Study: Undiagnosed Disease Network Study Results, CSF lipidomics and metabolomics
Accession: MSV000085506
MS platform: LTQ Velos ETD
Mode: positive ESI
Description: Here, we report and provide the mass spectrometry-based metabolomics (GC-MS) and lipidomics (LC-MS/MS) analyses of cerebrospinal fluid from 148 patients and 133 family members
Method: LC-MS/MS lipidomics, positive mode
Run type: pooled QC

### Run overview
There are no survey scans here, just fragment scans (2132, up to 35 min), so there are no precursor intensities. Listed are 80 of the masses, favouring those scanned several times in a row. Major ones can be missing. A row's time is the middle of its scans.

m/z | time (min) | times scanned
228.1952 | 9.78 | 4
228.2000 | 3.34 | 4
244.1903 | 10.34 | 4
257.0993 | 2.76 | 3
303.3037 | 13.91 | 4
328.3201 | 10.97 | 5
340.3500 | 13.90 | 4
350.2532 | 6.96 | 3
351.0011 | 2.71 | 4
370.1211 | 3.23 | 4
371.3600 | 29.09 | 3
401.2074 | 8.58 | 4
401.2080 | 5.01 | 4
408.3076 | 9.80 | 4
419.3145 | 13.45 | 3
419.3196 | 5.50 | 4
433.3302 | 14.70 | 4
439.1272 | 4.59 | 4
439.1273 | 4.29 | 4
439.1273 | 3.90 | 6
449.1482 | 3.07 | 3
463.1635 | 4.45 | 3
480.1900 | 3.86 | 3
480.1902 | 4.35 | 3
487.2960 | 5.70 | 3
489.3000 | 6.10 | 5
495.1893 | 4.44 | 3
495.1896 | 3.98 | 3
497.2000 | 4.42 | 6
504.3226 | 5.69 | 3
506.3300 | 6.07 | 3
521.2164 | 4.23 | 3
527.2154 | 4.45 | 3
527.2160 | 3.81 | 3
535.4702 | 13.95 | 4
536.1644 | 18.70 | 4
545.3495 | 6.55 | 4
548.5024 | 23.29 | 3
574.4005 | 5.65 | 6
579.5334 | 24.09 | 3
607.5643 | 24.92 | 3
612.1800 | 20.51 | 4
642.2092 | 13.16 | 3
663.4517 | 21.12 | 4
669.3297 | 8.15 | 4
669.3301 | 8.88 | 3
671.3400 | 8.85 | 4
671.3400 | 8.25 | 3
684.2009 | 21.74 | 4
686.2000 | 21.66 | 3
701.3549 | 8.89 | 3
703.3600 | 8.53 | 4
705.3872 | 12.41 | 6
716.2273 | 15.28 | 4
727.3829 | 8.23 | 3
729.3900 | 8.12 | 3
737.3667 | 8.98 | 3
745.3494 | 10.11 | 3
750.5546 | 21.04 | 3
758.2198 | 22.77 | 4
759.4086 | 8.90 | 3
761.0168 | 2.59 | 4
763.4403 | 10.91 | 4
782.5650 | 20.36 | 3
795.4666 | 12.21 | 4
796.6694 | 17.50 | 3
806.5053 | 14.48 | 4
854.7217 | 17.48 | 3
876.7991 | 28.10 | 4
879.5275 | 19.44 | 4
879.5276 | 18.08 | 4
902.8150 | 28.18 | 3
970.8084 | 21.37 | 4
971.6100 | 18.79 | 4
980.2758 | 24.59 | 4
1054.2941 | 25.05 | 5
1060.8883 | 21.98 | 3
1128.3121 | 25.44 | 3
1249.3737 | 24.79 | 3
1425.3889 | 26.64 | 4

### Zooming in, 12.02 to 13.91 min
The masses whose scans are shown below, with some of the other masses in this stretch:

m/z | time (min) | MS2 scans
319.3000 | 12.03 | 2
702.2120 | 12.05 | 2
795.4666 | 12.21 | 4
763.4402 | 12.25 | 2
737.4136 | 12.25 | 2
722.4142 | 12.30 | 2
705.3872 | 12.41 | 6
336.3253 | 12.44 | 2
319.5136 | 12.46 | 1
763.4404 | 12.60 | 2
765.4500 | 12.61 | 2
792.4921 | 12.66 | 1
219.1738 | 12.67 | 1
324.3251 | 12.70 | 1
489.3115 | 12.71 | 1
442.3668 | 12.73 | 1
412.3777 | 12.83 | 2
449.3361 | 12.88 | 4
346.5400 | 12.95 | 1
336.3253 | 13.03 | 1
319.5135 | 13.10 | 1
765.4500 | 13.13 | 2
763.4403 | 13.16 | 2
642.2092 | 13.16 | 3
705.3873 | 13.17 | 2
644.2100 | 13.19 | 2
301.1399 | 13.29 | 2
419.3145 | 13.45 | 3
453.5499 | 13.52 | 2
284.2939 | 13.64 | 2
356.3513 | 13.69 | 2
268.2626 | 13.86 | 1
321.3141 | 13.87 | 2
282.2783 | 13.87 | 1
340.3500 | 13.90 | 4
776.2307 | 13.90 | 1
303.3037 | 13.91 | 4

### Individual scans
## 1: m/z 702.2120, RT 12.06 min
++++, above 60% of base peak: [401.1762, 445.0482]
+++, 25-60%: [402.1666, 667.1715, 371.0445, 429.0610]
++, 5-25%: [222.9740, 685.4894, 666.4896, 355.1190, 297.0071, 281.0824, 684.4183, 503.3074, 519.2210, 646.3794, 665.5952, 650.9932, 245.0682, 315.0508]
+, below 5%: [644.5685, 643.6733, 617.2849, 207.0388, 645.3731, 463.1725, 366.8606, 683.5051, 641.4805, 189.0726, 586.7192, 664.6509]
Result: Reads as siloxane background ion. A better scan would help confirm this.

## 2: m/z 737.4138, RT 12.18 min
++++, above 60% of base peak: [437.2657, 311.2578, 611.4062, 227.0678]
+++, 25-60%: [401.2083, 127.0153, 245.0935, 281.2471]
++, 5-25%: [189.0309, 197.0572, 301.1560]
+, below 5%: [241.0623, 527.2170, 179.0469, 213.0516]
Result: Ranked ion formulas (unconfirmed): C43H62O8P+ 0.37.

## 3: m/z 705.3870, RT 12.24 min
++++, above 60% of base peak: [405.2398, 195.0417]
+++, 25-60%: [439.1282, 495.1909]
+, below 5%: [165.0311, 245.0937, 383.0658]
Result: Ranked ion formulas (unconfirmed): C35H63O10P2+ 0.30; C40H59NaO7P+ 0.11.

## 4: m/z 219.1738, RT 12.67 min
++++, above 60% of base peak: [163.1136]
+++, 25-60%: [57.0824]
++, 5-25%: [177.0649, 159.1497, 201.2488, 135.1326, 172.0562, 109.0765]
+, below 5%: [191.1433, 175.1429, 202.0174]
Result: Best ion formula, uncertain: C15H23O+. A better scan would help confirm this. Much of the strong signal is not assigned to this ion.

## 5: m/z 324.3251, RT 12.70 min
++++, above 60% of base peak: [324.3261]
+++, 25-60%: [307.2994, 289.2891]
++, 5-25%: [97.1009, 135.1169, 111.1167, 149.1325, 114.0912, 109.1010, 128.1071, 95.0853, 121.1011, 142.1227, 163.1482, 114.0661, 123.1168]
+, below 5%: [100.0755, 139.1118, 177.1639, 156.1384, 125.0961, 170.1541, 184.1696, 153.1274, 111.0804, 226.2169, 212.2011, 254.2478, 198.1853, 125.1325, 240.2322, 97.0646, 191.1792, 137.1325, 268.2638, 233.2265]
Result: Likely formula C21H41NO ([M+H]+, ion C21H42NO+). Likely class: Fatty Acyls.
Annotated peaks:
324.3261 C21H42NO+ (precursor)
307.2994 C21H39O+ loss of NH3
289.2891 C21H37+ loss of H2O + NH3
268.2638 C17H34NO+ loss of C4H8
254.2478 C16H32NO+ loss of C5H10
240.2322 C15H30NO+ loss of C6H12
226.2169 C14H28NO+ loss of C7H14
212.2011 C13H26NO+ loss of C8H16
198.1853 C12H24NO+ loss of C9H18
184.1696 C11H22NO+ loss of C10H20
177.1639 C13H21+
170.1541 C10H20NO+ loss of C11H22
163.1482 C12H19+
156.1384 C9H18NO+ loss of C12H24
153.1274 C10H17O+ loss of C11H25N
149.1325 C11H17+
142.1227 C8H16NO+ loss of C13H26
139.1118 C9H15O+ loss of C12H27N
137.1325 C10H17+ loss of C11H25NO
135.1169 C10H15+
128.1071 C7H14NO+ loss of C14H28
125.1325 C9H17+ loss of C12H25NO
125.0961 C8H13O+ loss of C13H29N
123.1168 C9H15+
121.1011 C9H13+
114.0912 C6H12NO+
111.1167 C8H15+
111.0804 C7H11O+
109.1010 C8H13+
100.0755 C5H10NO+
97.1009 C7H13+
97.0646 C6H9O+
95.0853 C7H11+

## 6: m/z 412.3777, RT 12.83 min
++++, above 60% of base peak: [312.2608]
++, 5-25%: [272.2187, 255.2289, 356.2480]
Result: The ion is C25H50NO3+. A better scan would help confirm this. Much of the strong signal is not assigned to this ion.

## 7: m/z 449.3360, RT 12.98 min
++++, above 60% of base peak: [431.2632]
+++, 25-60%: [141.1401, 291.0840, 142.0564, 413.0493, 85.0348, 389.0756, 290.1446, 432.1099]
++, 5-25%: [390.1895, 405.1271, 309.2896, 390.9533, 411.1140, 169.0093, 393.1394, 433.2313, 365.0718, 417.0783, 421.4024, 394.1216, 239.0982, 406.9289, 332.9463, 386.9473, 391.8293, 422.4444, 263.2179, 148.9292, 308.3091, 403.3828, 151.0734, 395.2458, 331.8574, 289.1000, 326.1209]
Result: Best ion formula, uncertain: C26H45N2O4+. A better scan would help confirm this. Much of the strong signal is not assigned to this ion.

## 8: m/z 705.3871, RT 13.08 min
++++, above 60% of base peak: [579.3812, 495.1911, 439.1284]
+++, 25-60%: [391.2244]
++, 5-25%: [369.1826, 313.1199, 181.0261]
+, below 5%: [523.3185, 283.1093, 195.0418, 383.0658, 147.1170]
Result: Ranked ion formulas (unconfirmed): C35H63O10P2+ 0.29; C40H59NaO7P+ 0.11.

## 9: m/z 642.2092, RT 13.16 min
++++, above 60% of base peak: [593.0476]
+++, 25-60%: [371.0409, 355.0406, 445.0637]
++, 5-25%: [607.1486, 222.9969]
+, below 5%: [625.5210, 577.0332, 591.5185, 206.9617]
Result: Reads as siloxane background ion. A better scan would help confirm this.

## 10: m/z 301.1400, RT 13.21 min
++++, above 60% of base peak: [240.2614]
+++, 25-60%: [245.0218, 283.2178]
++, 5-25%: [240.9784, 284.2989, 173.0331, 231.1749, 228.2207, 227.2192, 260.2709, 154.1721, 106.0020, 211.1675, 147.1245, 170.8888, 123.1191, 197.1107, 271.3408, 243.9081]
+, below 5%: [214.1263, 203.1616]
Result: The ion is C16H22NaO4+. This ion alone may not settle the call.

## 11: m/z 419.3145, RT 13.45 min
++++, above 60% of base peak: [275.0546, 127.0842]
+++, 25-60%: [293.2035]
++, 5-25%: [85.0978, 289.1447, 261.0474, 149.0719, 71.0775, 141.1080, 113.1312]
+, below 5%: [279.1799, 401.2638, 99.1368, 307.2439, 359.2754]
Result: Best ion formula, uncertain: C26H43O4+. A better scan would help confirm this. Much of the strong signal is not assigned to this ion.

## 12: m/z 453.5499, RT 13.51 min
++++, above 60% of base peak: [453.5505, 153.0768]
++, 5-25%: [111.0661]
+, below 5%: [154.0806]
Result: By mass alone: 153.0768 C6H9N4O+, 111.0661 C4H7N4+.

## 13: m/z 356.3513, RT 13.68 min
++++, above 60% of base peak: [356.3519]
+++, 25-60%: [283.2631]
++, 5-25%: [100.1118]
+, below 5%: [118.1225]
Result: [M+H]+ of C22H45NO2; probably 2-(diethylamino)ethyl hexadecanoate, CCCCCCCCCCCCCCCC(=O)OCCN(CC)CC or a near isomer. Likely class: Fatty Acyls.
Annotated peaks:
356.3519 C22H46NO2+ (precursor)
283.2631 C18H35O2+ loss of C4H11N
118.1225 C6H16NO+
100.1118 C6H14N+

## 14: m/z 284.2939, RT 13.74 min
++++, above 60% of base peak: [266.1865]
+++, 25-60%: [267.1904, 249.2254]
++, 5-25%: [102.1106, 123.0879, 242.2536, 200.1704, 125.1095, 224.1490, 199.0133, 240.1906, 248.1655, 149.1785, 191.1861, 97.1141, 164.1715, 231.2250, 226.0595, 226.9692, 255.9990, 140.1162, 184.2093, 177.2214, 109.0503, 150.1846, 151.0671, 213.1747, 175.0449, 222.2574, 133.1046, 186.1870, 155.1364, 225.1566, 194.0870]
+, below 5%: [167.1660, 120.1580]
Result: Best ion formula, uncertain: C18H38NO+.

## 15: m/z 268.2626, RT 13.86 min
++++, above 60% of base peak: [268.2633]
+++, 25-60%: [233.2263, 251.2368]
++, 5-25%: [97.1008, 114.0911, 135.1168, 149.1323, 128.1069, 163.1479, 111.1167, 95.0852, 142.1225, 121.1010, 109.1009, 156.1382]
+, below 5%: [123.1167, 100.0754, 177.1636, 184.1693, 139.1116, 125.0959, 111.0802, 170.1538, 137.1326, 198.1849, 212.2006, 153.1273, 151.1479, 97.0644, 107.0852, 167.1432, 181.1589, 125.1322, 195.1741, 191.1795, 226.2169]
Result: Probably FA 17:1 amide, C17H33NO, as [M+H]+.
Annotated peaks:
268.2633 C17H34NO+ (precursor)
251.2368 C17H31O+ loss of NH3
233.2263 C17H29+ loss of H2O + NH3
226.2169 C14H28NO+ loss of C3H6
212.2006 C13H26NO+ loss of C4H8
198.1849 C12H24NO+ loss of C5H10
195.1741 C13H23O+ loss of C4H11N
191.1795 C14H23+
184.1693 C11H22NO+ loss of C6H12
181.1589 C12H21O+ loss of C5H13N
170.1538 C10H20NO+ loss of C7H14
167.1432 C11H19O+ loss of C6H15N
156.1382 C9H18NO+ loss of C8H16
153.1273 C10H17O+ loss of C7H17N
151.1479 C11H19+ loss of C6H15NO
142.1225 C8H16NO+ loss of C9H18
139.1116 C9H15O+ loss of C8H19N
137.1326 C10H17+ loss of C7H17NO
135.1168 C10H15+
128.1069 C7H14NO+ loss of C10H20
125.1322 C9H17+ loss of C8H17NO
125.0959 C8H13O+ loss of C9H21N
123.1167 C9H15+ loss of C8H19NO
121.1010 C9H13+
114.0911 C6H12NO+ loss of C11H22
111.1167 C8H15+ loss of C9H19NO
111.0802 C7H11O+ loss of C10H23N
109.1009 C8H13+ loss of C9H21NO
107.0852 C8H11+
100.0754 C5H10NO+ loss of C12H24
97.1008 C7H13+ loss of C10H21NO
97.0644 C6H9O+ loss of C11H25N
95.0852 C7H11+ loss of C10H23NO

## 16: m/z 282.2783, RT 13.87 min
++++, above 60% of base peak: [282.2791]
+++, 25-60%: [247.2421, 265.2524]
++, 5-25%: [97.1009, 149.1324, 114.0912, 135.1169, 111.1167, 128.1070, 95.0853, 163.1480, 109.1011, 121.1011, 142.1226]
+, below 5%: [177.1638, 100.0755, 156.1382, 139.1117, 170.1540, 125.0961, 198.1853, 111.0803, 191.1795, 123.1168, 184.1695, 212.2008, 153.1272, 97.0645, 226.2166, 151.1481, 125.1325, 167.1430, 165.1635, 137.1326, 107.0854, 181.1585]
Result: Tentatively the lipid FA 18:1 amide (C18H35NO, [M+H]+).
Annotated peaks:
282.2791 C18H36NO+ (precursor)
265.2524 C18H33O+ loss of NH3
247.2421 C18H31+ loss of H2O + NH3
226.2166 C14H28NO+ loss of C4H8
212.2008 C13H26NO+ loss of C5H10
198.1853 C12H24NO+ loss of C6H12
184.1695 C11H22NO+ loss of C7H14
181.1585 C12H21O+ loss of C6H15N
170.1540 C10H20NO+ loss of C8H16
167.1430 C11H19O+ loss of C7H17N
165.1635 C12H21+ loss of C6H15NO
156.1382 C9H18NO+ loss of C9H18
153.1272 C10H17O+ loss of C8H19N
151.1481 C11H19+ loss of C7H17NO
149.1324 C11H17+
142.1226 C8H16NO+ loss of C10H20
139.1117 C9H15O+ loss of C9H21N
137.1326 C10H17+ loss of C8H19NO
135.1169 C10H15+
128.1070 C7H14NO+ loss of C11H22
125.1325 C9H17+ loss of C9H19NO
125.0961 C8H13O+ loss of C10H23N
123.1168 C9H15+ loss of C9H21NO
121.1011 C9H13+
114.0912 C6H12NO+ loss of C12H24
111.1167 C8H15+ loss of C10H21NO
111.0803 C7H11O+ loss of C11H25N
109.1011 C8H13+ loss of C10H23NO
107.0854 C8H11+
100.0755 C5H10NO+ loss of C13H26
97.1009 C7H13+ loss of C11H23NO
97.0645 C6H9O+ loss of C12H27N
95.0853 C7H11+ loss of C11H25NO

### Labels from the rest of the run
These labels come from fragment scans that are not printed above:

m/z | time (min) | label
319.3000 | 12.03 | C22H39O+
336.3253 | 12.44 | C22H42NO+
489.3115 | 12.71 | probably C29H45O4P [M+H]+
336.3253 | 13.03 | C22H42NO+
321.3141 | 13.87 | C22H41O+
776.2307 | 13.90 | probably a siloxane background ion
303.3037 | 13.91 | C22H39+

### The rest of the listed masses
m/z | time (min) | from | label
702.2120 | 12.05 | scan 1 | probably a siloxane background ion
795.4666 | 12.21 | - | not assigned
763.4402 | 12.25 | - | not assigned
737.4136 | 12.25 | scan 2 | not assigned
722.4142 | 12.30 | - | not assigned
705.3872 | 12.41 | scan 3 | not assigned
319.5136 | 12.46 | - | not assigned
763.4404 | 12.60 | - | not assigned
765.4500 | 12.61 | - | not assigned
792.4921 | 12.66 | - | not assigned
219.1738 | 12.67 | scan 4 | tentatively C15H23O+ (the spectrum may be mixed)
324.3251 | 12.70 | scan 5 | probably C21H41NO [M+H]+
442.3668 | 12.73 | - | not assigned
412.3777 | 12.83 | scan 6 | probably C25H50NO3+ (the spectrum may be mixed)
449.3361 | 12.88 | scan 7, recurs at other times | tentatively C26H45N2O4+ (the spectrum may be mixed) (perhaps background, or a peak's tail)
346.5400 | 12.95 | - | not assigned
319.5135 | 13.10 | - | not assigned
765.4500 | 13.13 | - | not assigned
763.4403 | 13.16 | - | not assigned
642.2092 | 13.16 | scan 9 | probably a siloxane background ion
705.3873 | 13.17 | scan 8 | not assigned
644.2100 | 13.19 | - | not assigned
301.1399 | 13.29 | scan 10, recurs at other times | probably C16H22NaO4+ (perhaps background, or a peak's tail)
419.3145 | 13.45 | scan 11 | tentatively C26H43O4+ (the spectrum may be mixed)
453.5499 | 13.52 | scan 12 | not assigned
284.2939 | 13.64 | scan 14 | tentatively C18H38NO+
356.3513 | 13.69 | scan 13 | likely 2-(diethylamino)ethyl hexadecanoate or an isomer, C22H45NO2 [M+H]+, usually a lab contaminant
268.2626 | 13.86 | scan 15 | likely FA 17:1 amide, C17H33NO [M+H]+, usually a lab contaminant
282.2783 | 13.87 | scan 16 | tentatively FA 18:1 amide, C18H35NO [M+H]+, usually a lab contaminant
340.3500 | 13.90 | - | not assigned